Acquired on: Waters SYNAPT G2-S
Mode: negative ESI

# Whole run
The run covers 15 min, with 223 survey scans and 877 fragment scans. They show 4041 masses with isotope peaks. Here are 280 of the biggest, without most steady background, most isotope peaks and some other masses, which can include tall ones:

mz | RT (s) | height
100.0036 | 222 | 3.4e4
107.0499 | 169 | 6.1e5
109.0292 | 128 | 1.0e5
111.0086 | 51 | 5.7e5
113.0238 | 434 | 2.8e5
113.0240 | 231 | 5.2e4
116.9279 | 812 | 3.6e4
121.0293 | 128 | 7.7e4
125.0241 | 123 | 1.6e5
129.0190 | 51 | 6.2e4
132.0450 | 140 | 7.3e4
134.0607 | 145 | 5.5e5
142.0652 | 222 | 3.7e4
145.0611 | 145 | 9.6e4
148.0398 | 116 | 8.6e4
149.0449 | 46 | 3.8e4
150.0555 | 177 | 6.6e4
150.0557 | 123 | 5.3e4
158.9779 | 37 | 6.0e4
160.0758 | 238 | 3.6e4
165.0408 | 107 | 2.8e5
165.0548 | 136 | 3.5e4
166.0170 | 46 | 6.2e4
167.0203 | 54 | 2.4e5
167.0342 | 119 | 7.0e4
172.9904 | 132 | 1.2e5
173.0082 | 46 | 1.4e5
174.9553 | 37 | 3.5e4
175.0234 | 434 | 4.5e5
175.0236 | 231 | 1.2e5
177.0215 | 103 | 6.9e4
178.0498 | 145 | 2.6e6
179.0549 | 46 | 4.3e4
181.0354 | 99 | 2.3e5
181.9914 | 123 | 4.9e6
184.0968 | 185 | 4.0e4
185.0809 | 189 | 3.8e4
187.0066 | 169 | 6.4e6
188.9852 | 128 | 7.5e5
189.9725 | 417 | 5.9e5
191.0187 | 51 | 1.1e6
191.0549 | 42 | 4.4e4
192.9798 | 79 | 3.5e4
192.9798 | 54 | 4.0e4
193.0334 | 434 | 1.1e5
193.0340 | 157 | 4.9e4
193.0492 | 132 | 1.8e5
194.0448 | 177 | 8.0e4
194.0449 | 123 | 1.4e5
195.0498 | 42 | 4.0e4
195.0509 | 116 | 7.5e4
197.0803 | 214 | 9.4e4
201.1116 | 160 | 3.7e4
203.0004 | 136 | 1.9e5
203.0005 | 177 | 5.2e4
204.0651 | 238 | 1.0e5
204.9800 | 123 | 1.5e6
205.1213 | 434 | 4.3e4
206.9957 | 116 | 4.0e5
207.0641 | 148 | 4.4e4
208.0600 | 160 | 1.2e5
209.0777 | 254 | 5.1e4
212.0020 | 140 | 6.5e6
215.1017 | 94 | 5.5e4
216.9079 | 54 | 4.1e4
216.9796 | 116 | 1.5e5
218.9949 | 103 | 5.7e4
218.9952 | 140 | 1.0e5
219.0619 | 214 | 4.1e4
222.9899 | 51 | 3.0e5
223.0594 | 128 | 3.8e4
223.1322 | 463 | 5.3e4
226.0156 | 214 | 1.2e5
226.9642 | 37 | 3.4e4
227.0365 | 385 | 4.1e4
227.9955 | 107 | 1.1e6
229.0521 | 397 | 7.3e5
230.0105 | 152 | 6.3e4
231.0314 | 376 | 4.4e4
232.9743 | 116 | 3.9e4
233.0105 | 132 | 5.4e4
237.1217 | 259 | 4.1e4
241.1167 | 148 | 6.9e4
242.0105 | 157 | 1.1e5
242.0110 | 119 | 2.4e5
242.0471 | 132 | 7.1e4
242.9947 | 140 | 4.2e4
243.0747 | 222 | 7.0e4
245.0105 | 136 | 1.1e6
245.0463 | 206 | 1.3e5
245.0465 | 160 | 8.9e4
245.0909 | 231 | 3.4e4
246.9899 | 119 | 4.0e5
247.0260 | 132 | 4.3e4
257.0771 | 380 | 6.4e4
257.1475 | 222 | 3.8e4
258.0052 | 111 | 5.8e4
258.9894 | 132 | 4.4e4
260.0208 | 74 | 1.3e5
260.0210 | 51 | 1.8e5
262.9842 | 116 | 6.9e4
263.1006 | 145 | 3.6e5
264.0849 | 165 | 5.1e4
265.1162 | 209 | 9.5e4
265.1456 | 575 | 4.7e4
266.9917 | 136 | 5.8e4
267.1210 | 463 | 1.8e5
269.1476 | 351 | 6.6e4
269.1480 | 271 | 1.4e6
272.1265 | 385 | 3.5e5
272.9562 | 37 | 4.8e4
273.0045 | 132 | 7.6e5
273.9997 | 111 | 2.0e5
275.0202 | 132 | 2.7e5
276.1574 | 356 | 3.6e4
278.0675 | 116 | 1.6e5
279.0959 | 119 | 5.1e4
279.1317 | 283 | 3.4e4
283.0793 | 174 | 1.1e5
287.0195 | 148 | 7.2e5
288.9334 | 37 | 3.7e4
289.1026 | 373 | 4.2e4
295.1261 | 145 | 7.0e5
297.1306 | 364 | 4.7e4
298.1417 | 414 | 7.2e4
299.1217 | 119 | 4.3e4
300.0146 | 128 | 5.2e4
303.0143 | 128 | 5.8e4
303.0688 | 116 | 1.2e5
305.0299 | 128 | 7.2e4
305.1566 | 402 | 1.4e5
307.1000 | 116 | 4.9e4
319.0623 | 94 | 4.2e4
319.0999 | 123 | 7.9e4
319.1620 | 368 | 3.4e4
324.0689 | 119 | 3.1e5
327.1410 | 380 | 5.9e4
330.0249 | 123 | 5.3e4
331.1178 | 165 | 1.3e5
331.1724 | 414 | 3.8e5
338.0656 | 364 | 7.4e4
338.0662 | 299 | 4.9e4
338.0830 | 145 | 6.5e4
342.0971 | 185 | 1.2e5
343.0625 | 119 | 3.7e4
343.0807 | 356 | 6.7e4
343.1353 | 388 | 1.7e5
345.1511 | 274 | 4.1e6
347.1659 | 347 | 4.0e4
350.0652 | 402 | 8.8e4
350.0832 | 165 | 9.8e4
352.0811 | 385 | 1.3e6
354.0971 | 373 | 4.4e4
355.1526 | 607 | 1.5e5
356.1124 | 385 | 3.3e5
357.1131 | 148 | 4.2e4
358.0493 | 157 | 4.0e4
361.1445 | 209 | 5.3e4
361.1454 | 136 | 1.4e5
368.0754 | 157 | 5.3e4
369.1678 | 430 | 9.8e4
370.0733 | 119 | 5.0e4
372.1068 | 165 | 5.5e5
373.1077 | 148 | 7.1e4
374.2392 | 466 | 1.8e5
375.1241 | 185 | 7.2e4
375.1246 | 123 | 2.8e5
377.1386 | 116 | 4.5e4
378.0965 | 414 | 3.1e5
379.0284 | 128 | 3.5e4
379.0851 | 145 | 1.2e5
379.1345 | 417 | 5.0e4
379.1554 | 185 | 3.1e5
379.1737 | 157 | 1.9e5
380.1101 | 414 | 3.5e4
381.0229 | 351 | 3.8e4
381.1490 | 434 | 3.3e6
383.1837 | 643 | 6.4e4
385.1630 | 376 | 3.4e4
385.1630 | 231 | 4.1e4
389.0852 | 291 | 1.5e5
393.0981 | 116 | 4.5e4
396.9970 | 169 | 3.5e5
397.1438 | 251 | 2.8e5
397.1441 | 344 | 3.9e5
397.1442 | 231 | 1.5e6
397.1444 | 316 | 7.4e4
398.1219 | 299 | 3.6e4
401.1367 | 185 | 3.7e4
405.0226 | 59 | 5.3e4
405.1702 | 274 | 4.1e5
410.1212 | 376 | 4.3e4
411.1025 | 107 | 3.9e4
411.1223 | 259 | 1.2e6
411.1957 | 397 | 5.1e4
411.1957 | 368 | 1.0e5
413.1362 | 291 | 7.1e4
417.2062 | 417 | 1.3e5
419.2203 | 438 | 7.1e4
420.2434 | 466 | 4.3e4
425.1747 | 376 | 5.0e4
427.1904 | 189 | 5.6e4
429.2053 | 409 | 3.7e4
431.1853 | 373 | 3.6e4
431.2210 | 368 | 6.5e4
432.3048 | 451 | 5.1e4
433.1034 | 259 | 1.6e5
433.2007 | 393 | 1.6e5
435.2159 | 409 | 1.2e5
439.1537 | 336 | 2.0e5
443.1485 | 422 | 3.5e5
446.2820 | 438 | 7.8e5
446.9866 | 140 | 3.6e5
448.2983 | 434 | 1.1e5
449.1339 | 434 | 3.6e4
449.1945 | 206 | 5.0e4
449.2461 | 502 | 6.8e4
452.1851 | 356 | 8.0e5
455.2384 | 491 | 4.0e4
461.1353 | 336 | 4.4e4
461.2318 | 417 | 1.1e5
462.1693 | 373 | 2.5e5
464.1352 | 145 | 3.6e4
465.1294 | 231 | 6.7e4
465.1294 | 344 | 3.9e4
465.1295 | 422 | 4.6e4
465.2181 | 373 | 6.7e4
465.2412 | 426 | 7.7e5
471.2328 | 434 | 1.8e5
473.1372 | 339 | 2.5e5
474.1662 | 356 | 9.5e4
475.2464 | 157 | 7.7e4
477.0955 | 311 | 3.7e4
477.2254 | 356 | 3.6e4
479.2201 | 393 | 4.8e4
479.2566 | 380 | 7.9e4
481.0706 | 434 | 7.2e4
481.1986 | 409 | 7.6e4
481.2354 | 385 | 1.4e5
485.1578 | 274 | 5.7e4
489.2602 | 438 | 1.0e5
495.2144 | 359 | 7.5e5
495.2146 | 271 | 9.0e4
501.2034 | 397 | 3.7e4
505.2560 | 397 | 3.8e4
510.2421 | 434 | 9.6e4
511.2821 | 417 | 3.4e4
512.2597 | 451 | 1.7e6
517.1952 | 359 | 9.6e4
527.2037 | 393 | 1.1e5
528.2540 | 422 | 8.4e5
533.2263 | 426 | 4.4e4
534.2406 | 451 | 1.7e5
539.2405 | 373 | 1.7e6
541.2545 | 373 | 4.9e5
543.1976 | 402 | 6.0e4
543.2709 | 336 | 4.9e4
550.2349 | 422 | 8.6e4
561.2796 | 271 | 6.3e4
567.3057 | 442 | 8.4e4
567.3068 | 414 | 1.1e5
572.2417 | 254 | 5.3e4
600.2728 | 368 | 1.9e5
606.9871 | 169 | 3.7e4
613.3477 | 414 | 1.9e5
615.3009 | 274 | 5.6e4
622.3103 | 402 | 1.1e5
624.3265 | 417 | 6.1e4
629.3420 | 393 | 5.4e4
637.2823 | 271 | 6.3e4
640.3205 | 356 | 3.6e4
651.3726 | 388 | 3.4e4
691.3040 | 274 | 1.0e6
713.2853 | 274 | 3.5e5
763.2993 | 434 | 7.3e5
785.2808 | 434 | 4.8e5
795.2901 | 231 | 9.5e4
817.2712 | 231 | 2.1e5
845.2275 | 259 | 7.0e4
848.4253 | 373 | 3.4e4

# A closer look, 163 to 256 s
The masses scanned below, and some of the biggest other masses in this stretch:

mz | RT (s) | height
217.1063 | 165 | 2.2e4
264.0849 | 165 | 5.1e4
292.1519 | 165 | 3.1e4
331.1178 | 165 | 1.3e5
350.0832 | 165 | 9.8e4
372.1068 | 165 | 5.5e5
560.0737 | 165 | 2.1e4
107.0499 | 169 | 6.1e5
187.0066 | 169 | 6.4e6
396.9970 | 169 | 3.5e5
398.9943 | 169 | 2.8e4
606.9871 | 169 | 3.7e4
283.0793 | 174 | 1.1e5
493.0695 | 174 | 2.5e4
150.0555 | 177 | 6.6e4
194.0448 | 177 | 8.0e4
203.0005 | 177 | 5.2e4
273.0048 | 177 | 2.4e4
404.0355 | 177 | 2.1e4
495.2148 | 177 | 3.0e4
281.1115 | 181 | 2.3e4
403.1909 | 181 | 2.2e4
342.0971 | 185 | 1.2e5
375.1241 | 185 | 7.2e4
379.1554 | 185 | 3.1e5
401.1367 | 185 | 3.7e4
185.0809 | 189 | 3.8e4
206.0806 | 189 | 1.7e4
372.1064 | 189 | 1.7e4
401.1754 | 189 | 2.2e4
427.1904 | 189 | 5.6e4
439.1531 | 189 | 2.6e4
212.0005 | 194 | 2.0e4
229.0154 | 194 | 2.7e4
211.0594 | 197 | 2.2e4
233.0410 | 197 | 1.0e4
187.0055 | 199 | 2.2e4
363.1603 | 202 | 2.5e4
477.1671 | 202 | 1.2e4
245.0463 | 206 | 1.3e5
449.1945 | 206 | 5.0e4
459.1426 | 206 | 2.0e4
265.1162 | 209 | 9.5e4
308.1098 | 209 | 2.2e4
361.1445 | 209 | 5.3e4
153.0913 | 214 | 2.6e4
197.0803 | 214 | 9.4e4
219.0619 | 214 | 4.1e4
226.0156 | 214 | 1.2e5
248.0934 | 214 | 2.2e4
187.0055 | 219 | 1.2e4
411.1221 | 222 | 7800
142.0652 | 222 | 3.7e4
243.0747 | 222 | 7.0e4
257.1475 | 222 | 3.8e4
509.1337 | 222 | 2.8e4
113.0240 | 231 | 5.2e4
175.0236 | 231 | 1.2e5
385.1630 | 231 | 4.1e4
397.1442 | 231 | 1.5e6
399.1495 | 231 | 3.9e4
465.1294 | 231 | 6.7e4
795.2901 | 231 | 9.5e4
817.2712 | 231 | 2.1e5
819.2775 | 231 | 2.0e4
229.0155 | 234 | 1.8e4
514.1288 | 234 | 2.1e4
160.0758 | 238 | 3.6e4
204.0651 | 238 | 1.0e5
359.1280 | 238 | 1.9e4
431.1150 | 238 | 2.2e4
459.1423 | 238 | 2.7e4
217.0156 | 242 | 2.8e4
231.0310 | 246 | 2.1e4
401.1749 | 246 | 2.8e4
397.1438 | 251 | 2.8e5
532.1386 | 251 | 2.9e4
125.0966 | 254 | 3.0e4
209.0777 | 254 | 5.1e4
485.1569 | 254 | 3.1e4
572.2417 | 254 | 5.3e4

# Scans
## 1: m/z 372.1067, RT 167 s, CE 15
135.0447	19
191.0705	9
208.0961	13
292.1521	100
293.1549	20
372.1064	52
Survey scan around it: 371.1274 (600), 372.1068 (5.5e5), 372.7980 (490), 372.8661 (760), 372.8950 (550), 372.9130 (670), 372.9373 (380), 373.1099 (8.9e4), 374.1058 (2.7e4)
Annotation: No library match. Formula candidates: C11H22N3O9S- 0.09. Losses from the precursor: SO3 to 292.1521.

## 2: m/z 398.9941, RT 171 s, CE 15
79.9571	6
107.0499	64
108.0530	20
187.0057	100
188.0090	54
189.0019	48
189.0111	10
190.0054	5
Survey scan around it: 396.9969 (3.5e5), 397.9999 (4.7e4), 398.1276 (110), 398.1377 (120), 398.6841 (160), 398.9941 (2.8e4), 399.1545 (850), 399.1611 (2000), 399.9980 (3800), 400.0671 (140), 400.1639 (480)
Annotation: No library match. Formula candidates: C9H13N4O8P2S- 0.21.

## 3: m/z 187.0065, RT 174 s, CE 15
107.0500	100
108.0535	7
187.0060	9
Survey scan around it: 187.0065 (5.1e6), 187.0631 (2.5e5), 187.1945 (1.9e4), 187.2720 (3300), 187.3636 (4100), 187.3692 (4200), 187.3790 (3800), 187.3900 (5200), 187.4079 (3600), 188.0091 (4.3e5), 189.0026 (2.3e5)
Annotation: Ion formula C7H7O4S-; adduct and structure open. Likely class: Organic sulfuric acids and derivatives.
Annotated peaks: m/z 107.0500 C7H7O- (loss of SO3) | m/z 187.0060 precursor

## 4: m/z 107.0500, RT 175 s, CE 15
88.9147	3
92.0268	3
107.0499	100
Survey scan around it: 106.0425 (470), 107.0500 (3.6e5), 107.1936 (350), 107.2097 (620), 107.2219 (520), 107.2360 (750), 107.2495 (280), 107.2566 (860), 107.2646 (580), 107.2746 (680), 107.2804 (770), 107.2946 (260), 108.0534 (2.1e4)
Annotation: Comes out with scan 3, which has this ion among its fragments, so it may be a piece broken off in the ion source. From this scan alone: Ion formula C7H7O-; adduct and structure open. A better scan would help confirm this.

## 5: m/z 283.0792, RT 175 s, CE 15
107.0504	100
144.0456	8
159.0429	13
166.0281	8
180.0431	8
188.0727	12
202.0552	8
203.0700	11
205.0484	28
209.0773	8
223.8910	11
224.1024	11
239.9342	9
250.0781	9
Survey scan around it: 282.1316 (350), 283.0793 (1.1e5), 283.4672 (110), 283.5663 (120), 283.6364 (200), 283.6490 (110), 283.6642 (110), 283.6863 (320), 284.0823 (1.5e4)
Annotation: Tentative composition C11H16NaO7-. Another ion of the same compound would help confirm this.
Annotated peaks: m/z 107.0504 C7H7O- | m/z 159.0429 C8H8NaO2- | m/z 203.0700 C10H12NaO3- (loss of CH4O4) | m/z 205.0484 C9H10NaO4- (loss of C2H6O3)

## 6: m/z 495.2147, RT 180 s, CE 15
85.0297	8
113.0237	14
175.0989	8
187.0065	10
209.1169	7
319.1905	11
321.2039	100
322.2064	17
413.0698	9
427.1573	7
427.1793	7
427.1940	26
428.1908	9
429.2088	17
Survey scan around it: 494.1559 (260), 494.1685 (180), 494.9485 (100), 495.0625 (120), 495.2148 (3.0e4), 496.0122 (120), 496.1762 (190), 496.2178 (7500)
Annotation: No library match. Formula candidates: C24H35N2O7S- 0.08.

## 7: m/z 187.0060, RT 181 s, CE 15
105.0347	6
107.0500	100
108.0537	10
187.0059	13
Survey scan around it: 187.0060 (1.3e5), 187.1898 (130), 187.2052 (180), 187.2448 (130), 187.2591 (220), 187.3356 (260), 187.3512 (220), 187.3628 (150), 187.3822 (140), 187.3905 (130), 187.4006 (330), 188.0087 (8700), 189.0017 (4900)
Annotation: Ion formula C7H7O4S-; adduct and structure open. Likely class: Organic sulfuric acids and derivatives.
Annotated peaks: m/z 105.0347 C7H5O- (loss of H2O3S) | m/z 107.0500 C7H7O- (loss of SO3) | m/z 187.0059 precursor

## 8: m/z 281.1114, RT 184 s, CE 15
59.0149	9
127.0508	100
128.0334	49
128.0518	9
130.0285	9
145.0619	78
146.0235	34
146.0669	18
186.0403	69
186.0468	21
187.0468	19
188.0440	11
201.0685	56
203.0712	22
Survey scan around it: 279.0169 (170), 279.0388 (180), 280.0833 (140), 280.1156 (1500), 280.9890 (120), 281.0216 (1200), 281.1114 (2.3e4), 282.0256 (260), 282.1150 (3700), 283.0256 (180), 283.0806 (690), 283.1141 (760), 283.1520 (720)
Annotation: C13H17N2O5-; most likely C13H18N2O5 as [M-H]-. No structure assigned. Likely class: Carboxylic acids and derivatives. A better scan would help confirm this.
Annotated peaks: m/z 59.0149 C2H3O2- | m/z 127.0508 C5H7N2O2- | m/z 145.0619 C5H9N2O3- | m/z 186.0403 C7H8NO5- (loss of C6H9N) | m/z 201.0685 C11H9N2O2- | m/z 203.0712 C12H11O3- (loss of CH6N2O2)
Candidates for C13H18N2O5 [M-H]-, with the chance of each: 40% COc1cc(CNC(CCC(N)=O)C(=O)O)ccc1O | 10% NC(=O)CCC(NCCc1ccc(O)c(O)c1)C(=O)O | 3% NC(CCC(=O)NCCc1ccc(O)c(O)c1)C(=O)O | 47% not listed

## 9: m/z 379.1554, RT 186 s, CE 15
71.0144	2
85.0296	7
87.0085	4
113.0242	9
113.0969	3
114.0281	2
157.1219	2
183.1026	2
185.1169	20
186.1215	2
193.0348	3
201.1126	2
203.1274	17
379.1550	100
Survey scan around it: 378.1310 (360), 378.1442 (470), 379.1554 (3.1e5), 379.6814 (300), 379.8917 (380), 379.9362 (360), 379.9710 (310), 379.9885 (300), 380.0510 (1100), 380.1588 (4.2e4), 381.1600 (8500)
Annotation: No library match. No formula scored well.

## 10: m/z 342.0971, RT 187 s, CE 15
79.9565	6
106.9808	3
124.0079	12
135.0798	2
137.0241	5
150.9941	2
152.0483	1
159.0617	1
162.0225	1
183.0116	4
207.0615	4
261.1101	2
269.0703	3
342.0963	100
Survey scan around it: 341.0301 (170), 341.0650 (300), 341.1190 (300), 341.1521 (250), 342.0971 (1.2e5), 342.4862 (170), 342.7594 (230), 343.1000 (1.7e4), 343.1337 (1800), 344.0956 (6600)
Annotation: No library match. Formula candidates: C10H20N3O8S- 0.08.

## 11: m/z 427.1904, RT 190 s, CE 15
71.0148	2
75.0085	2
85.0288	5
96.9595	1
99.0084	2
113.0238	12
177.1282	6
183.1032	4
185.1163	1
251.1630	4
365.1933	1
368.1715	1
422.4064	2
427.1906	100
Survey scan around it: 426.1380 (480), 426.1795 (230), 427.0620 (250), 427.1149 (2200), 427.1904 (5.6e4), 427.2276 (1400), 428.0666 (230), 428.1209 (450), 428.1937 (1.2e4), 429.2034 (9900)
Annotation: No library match. No formula scored well.

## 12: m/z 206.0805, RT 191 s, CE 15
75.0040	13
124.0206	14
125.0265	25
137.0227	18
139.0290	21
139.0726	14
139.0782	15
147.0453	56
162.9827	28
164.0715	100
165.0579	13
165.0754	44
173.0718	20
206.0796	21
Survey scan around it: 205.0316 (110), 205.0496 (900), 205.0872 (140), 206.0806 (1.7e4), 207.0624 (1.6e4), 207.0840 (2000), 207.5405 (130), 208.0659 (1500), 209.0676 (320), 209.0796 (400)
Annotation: C11H12NO3-; most likely C11H13NO3 as [M-H]-. No structure assigned. A better scan would help confirm this.
Annotated peaks: m/z 147.0453 C9H7O2- (loss of C2H5NO) | m/z 164.0715 C9H10NO2- (loss of C2H2O)
Candidates for C11H13NO3 [M-H]-, with the chance of each: 10% N-acetylphenylalanine, CC(=O)NC(Cc1ccccc1)C(=O)O | 90% not listed

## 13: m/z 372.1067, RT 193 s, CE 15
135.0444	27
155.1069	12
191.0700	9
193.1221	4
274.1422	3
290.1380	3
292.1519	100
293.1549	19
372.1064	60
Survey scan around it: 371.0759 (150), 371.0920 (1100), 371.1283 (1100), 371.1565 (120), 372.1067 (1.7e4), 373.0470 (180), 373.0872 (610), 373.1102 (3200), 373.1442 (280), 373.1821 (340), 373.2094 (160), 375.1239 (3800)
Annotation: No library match. Formula candidates: C11H22N3O9S- 0.10. Losses from the precursor: SO3 to 292.1519.

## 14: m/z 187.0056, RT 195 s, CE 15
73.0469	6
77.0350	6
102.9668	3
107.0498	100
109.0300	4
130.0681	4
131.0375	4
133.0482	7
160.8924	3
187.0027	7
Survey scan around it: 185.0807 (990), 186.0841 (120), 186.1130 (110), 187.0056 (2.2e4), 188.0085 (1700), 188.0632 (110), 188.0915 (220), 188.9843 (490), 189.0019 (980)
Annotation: Likely p-Cresol sulfate, Cc1ccc(OS(=O)(=O)O)cc1 (C7H8O4S, [M-H]-). Likely class: Organic sulfuric acids and derivatives. A better scan would help confirm this.
Annotated peaks: m/z 107.0498 C7H7O- (loss of SO3) | m/z 109.0300 C6H5O2- (loss of CH2O2S)
Candidates for C7H8O4S [M-H]-, with the chance of each: 78% p-Cresol sulfate, Cc1ccc(OS(=O)(=O)O)cc1 | 22% not listed

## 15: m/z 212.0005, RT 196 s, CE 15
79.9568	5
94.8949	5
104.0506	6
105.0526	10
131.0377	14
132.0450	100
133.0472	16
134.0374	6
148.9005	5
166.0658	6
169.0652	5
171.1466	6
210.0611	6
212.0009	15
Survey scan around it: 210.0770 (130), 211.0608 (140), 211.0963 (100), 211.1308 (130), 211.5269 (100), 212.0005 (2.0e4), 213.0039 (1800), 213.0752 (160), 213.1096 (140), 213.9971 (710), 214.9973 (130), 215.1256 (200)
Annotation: [M-H]- of C8H7NO4S; a weak lead is Indoxyl sulfate, O=S(=O)(O)Oc1c[nH]c2ccccc12 or something close to it. A better scan would help confirm this.
Annotated peaks: m/z 104.0506 C7H6N- | m/z 132.0450 C8H6NO- (loss of SO3) | m/z 212.0009 precursor
Candidates for C8H7NO4S [M-H]-, with the chance of each: 47% Indoxyl sulfate, O=S(=O)(O)Oc1c[nH]c2ccccc12 | 53% not listed

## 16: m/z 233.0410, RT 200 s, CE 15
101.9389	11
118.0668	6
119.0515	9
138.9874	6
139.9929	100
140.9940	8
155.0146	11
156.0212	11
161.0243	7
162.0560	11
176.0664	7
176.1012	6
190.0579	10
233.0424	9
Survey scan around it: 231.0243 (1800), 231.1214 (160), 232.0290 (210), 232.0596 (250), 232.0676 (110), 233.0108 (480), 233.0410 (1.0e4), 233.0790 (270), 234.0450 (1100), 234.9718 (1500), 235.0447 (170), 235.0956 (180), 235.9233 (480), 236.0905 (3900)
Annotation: Tentative composition C10H10NaO5-. Another ion of the same compound would help confirm this. Much of the strong signal is not assigned to this ion.

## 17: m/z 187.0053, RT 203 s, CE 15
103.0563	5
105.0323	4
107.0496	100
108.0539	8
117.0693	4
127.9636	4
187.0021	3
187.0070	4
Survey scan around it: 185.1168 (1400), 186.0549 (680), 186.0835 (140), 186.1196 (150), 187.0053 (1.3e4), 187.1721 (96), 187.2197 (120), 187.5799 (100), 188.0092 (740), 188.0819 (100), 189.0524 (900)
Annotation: Tentatively p-Cresol sulfate, Cc1ccc(OS(=O)(=O)O)cc1 (C7H8O4S, [M-H]-). A better scan would help confirm this.
Annotated peaks: m/z 107.0496 C7H7O- (loss of SO3) | m/z 187.0070 precursor
Candidates for C7H8O4S [M-H]-, with the chance of each: 53% p-Cresol sulfate, Cc1ccc(OS(=O)(=O)O)cc1 | 6% o-cresol sulfate, Cc1ccccc1OS(=O)(=O)O | 3% (3-methylphenyl) hydrogen sulfate, Cc1cccc(OS(=O)(=O)O)c1 | 38% not listed

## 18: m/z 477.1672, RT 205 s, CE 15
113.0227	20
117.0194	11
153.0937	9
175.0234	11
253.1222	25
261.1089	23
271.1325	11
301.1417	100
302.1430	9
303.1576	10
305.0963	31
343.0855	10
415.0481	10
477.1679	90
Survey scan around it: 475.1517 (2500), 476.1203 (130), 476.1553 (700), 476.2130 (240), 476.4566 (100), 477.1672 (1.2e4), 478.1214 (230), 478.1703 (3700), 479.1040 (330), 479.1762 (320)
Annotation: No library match. No formula scored well.

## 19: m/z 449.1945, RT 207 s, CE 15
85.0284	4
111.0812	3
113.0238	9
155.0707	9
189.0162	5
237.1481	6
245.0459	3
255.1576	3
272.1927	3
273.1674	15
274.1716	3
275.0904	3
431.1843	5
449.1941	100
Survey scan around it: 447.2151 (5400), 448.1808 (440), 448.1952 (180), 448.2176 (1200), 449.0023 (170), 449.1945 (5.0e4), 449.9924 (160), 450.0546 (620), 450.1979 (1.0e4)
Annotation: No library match. No formula scored well. Losses from the precursor: H2O to 431.1843.

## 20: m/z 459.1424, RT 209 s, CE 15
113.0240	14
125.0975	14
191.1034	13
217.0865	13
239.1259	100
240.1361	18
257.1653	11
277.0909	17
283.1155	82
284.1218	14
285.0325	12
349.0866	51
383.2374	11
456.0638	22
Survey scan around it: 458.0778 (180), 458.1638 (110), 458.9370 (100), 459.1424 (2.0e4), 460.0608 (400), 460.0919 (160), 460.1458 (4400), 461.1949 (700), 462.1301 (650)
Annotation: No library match. No formula scored well.

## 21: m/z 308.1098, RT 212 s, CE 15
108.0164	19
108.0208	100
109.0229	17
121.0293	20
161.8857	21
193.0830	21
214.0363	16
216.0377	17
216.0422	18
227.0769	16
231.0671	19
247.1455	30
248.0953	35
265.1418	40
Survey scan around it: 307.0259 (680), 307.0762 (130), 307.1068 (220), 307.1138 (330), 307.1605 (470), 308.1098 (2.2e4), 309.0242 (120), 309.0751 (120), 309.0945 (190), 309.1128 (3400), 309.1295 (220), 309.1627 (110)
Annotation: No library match. No formula scored well.

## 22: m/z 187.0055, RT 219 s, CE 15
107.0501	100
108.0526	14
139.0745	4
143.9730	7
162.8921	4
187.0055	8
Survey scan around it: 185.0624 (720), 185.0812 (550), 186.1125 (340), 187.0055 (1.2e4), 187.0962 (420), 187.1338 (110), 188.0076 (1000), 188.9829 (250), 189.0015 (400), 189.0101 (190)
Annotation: C7H7O4S-; most likely C7H8O4S as [M-H]-. No structure assigned.
Annotated peaks: m/z 107.0501 C7H7O- (loss of SO3) | m/z 187.0055 precursor
Candidates for C7H8O4S [M-H]-, with the chance of each: 7% p-Cresol sulfate, Cc1ccc(OS(=O)(=O)O)cc1 | 7% o-cresol sulfate, Cc1ccccc1OS(=O)(=O)O | 3% (2,5-dihydroxyphenyl)methanesulfinic acid, O=S(O)Cc1cc(O)ccc1O | 83% not listed

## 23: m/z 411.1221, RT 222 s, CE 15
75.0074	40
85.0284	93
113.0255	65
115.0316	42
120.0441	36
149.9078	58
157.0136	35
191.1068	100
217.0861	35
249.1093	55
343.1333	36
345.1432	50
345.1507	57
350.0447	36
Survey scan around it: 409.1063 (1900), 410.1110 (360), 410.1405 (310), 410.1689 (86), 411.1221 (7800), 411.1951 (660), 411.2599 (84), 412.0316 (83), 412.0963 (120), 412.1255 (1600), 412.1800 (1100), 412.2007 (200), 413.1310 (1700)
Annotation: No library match. No formula scored well.

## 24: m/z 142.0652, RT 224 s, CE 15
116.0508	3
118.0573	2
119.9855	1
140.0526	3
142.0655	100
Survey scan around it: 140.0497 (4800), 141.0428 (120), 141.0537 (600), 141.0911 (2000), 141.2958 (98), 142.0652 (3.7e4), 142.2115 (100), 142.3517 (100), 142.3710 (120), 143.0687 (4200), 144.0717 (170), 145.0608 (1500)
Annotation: Tentative composition C10H8N-.

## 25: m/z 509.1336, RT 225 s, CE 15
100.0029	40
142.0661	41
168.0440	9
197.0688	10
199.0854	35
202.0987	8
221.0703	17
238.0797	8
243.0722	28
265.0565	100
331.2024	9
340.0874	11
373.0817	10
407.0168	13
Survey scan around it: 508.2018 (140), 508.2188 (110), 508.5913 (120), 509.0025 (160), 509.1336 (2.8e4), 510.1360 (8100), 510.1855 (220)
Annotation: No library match. Formula candidates: C22H26N2O10P- 0.20.

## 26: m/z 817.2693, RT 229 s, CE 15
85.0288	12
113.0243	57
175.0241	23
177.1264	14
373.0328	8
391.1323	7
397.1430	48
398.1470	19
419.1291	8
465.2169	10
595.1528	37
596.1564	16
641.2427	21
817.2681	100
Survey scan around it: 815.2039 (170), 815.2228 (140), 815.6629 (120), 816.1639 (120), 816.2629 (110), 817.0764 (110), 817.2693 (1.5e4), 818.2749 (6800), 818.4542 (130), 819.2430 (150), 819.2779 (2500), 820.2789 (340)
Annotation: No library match. No formula scored well. Losses from the precursor: C6H8O6 to 641.2427.

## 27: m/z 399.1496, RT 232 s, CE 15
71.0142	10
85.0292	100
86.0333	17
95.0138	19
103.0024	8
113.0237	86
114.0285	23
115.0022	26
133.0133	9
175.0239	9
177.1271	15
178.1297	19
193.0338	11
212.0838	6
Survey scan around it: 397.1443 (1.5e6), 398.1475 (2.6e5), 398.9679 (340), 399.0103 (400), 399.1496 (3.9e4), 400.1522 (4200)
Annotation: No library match. No formula scored well.

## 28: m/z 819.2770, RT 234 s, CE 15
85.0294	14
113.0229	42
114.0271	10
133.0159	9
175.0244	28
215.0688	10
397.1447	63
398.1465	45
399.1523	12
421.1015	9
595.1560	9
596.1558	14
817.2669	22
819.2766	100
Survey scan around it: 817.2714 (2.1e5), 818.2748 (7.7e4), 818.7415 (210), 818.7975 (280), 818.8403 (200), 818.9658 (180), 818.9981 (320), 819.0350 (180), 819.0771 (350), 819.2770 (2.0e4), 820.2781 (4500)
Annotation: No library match. No formula scored well.

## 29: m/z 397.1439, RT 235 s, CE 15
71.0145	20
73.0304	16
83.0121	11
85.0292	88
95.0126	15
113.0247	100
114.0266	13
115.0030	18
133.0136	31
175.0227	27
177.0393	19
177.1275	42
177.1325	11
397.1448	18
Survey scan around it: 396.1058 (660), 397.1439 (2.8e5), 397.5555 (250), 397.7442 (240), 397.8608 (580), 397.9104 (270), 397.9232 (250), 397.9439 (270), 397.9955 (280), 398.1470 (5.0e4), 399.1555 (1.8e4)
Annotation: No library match. Formula candidates: C18H25N2O6S- 0.24.

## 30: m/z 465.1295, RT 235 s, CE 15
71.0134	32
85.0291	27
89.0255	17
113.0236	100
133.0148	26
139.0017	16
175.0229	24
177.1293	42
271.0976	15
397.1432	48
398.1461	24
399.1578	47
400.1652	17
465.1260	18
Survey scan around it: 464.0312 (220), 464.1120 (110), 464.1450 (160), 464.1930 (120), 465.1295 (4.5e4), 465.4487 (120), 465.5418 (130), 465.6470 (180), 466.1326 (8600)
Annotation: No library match. No formula scored well.

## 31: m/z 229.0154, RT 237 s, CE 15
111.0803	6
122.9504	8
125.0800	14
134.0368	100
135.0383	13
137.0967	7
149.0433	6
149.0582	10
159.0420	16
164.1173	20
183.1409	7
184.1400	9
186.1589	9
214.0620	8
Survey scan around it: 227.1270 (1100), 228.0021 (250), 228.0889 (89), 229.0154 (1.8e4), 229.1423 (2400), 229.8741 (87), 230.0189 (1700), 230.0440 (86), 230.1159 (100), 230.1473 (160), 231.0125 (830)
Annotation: C9H9O5S-; most likely C9H10O5S as [M-H]-. No structure assigned. Likely class: Organic sulfuric acids and derivatives. A better scan would help confirm this.
Candidates for C9H10O5S [M-H]-, with the chance of each: 42% 4-vinylguaiacol sulfate, C=Cc1ccc(OS(=O)(=O)O)c(OC)c1 | 58% not listed

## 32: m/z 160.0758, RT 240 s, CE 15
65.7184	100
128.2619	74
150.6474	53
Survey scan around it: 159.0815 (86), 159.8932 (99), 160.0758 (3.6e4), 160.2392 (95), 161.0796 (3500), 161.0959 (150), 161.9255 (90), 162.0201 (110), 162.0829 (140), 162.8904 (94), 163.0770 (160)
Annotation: Tentative composition C10H10NO-. A better scan would help confirm this. Much of the strong signal is not assigned to this ion.

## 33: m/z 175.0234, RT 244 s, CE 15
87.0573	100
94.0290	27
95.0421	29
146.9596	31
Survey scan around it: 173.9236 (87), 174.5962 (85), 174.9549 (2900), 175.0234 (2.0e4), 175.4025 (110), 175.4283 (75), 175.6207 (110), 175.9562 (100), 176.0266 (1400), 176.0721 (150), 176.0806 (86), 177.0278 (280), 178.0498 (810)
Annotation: Tentative composition C6H7O6-. A better scan would help confirm this. Much of the strong signal is not assigned to this ion.

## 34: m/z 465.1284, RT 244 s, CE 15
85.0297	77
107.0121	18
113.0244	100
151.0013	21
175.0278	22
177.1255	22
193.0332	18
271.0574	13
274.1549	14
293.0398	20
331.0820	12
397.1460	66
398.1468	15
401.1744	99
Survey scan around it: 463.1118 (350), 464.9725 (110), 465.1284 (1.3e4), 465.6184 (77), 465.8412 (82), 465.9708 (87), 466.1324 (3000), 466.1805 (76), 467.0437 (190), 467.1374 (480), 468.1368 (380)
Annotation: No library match. No formula scored well.

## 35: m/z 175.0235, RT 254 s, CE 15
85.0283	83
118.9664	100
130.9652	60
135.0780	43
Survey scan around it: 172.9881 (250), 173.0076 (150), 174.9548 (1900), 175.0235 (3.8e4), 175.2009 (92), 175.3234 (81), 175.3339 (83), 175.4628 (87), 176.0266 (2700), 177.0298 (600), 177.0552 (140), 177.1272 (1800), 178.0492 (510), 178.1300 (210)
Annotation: Tentative composition C6H7O6-. May be an in-source fragment. Much of the strong signal is not assigned to this ion.

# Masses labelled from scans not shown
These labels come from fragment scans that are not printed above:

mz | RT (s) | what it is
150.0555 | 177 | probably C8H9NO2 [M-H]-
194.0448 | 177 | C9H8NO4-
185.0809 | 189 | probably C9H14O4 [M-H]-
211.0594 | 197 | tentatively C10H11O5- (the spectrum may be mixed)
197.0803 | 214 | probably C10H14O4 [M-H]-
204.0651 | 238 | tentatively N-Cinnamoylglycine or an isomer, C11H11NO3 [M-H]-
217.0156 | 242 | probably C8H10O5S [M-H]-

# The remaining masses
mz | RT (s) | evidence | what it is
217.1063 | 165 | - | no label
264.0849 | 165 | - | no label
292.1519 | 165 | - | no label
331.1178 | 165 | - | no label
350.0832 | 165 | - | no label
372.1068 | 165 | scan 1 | no label
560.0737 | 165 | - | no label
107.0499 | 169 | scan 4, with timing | C7H7O-, probably an in-source fragment of the molecule that gives 187.0066 (C7H7O4S-)
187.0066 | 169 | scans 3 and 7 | C7H7O4S-
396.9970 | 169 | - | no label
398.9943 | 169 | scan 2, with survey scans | probably an isotope peak of 396.9970
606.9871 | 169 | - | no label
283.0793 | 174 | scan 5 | tentatively C11H16NaO7-
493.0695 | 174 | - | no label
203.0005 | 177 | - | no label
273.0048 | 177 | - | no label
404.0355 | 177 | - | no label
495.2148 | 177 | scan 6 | no label
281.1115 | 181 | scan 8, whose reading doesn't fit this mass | no label
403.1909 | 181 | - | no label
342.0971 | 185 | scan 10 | no label
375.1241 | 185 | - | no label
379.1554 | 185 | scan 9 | no label
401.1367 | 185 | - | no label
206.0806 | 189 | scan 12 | probably C11H13NO3 [M-H]-
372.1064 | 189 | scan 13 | no label
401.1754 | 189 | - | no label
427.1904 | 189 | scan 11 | no label
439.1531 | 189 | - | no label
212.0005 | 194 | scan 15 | tentatively Indoxyl sulfate or an isomer, C8H7NO4S [M-H]-
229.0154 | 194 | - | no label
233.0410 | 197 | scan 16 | tentatively C10H10NaO5- (the spectrum may be mixed)
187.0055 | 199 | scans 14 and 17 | likely p-Cresol sulfate, C7H8O4S [M-H]-
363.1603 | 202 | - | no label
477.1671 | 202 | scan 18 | no label
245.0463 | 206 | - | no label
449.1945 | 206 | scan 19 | no label
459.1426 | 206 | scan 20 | no label
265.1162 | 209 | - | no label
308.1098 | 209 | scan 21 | no label
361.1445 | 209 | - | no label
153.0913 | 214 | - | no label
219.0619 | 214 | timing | probably [M+Na-2H]- of the molecule that gives 197.0803 (C10H14O4)
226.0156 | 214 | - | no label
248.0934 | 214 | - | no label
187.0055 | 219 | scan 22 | probably C7H8O4S [M-H]-
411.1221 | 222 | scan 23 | no label
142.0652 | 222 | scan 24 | tentatively C10H8N-
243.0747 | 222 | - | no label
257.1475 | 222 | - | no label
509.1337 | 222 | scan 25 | no label
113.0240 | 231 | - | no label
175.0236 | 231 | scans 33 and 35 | tentatively C6H7O6- (the spectrum may be mixed)
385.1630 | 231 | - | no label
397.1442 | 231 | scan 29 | no label
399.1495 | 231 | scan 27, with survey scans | probably an isotope peak of 397.1442
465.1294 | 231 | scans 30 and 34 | no label
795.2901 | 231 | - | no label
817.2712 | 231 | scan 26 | no label
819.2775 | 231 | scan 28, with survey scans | probably an isotope peak of 817.2712
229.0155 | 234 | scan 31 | probably C9H10O5S [M-H]-
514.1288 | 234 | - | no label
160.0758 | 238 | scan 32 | tentatively C10H10NO- (the spectrum may be mixed)
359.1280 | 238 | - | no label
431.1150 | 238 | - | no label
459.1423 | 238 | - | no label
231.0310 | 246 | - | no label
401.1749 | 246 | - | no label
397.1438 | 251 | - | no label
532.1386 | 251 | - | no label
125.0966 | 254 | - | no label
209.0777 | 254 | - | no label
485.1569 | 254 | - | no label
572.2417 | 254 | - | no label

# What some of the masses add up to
- At 214 s, 2 masses probably come from one molecule, C10H14O4: 197.0803 [M-H]- and 219.0619 [M+Na-2H]-.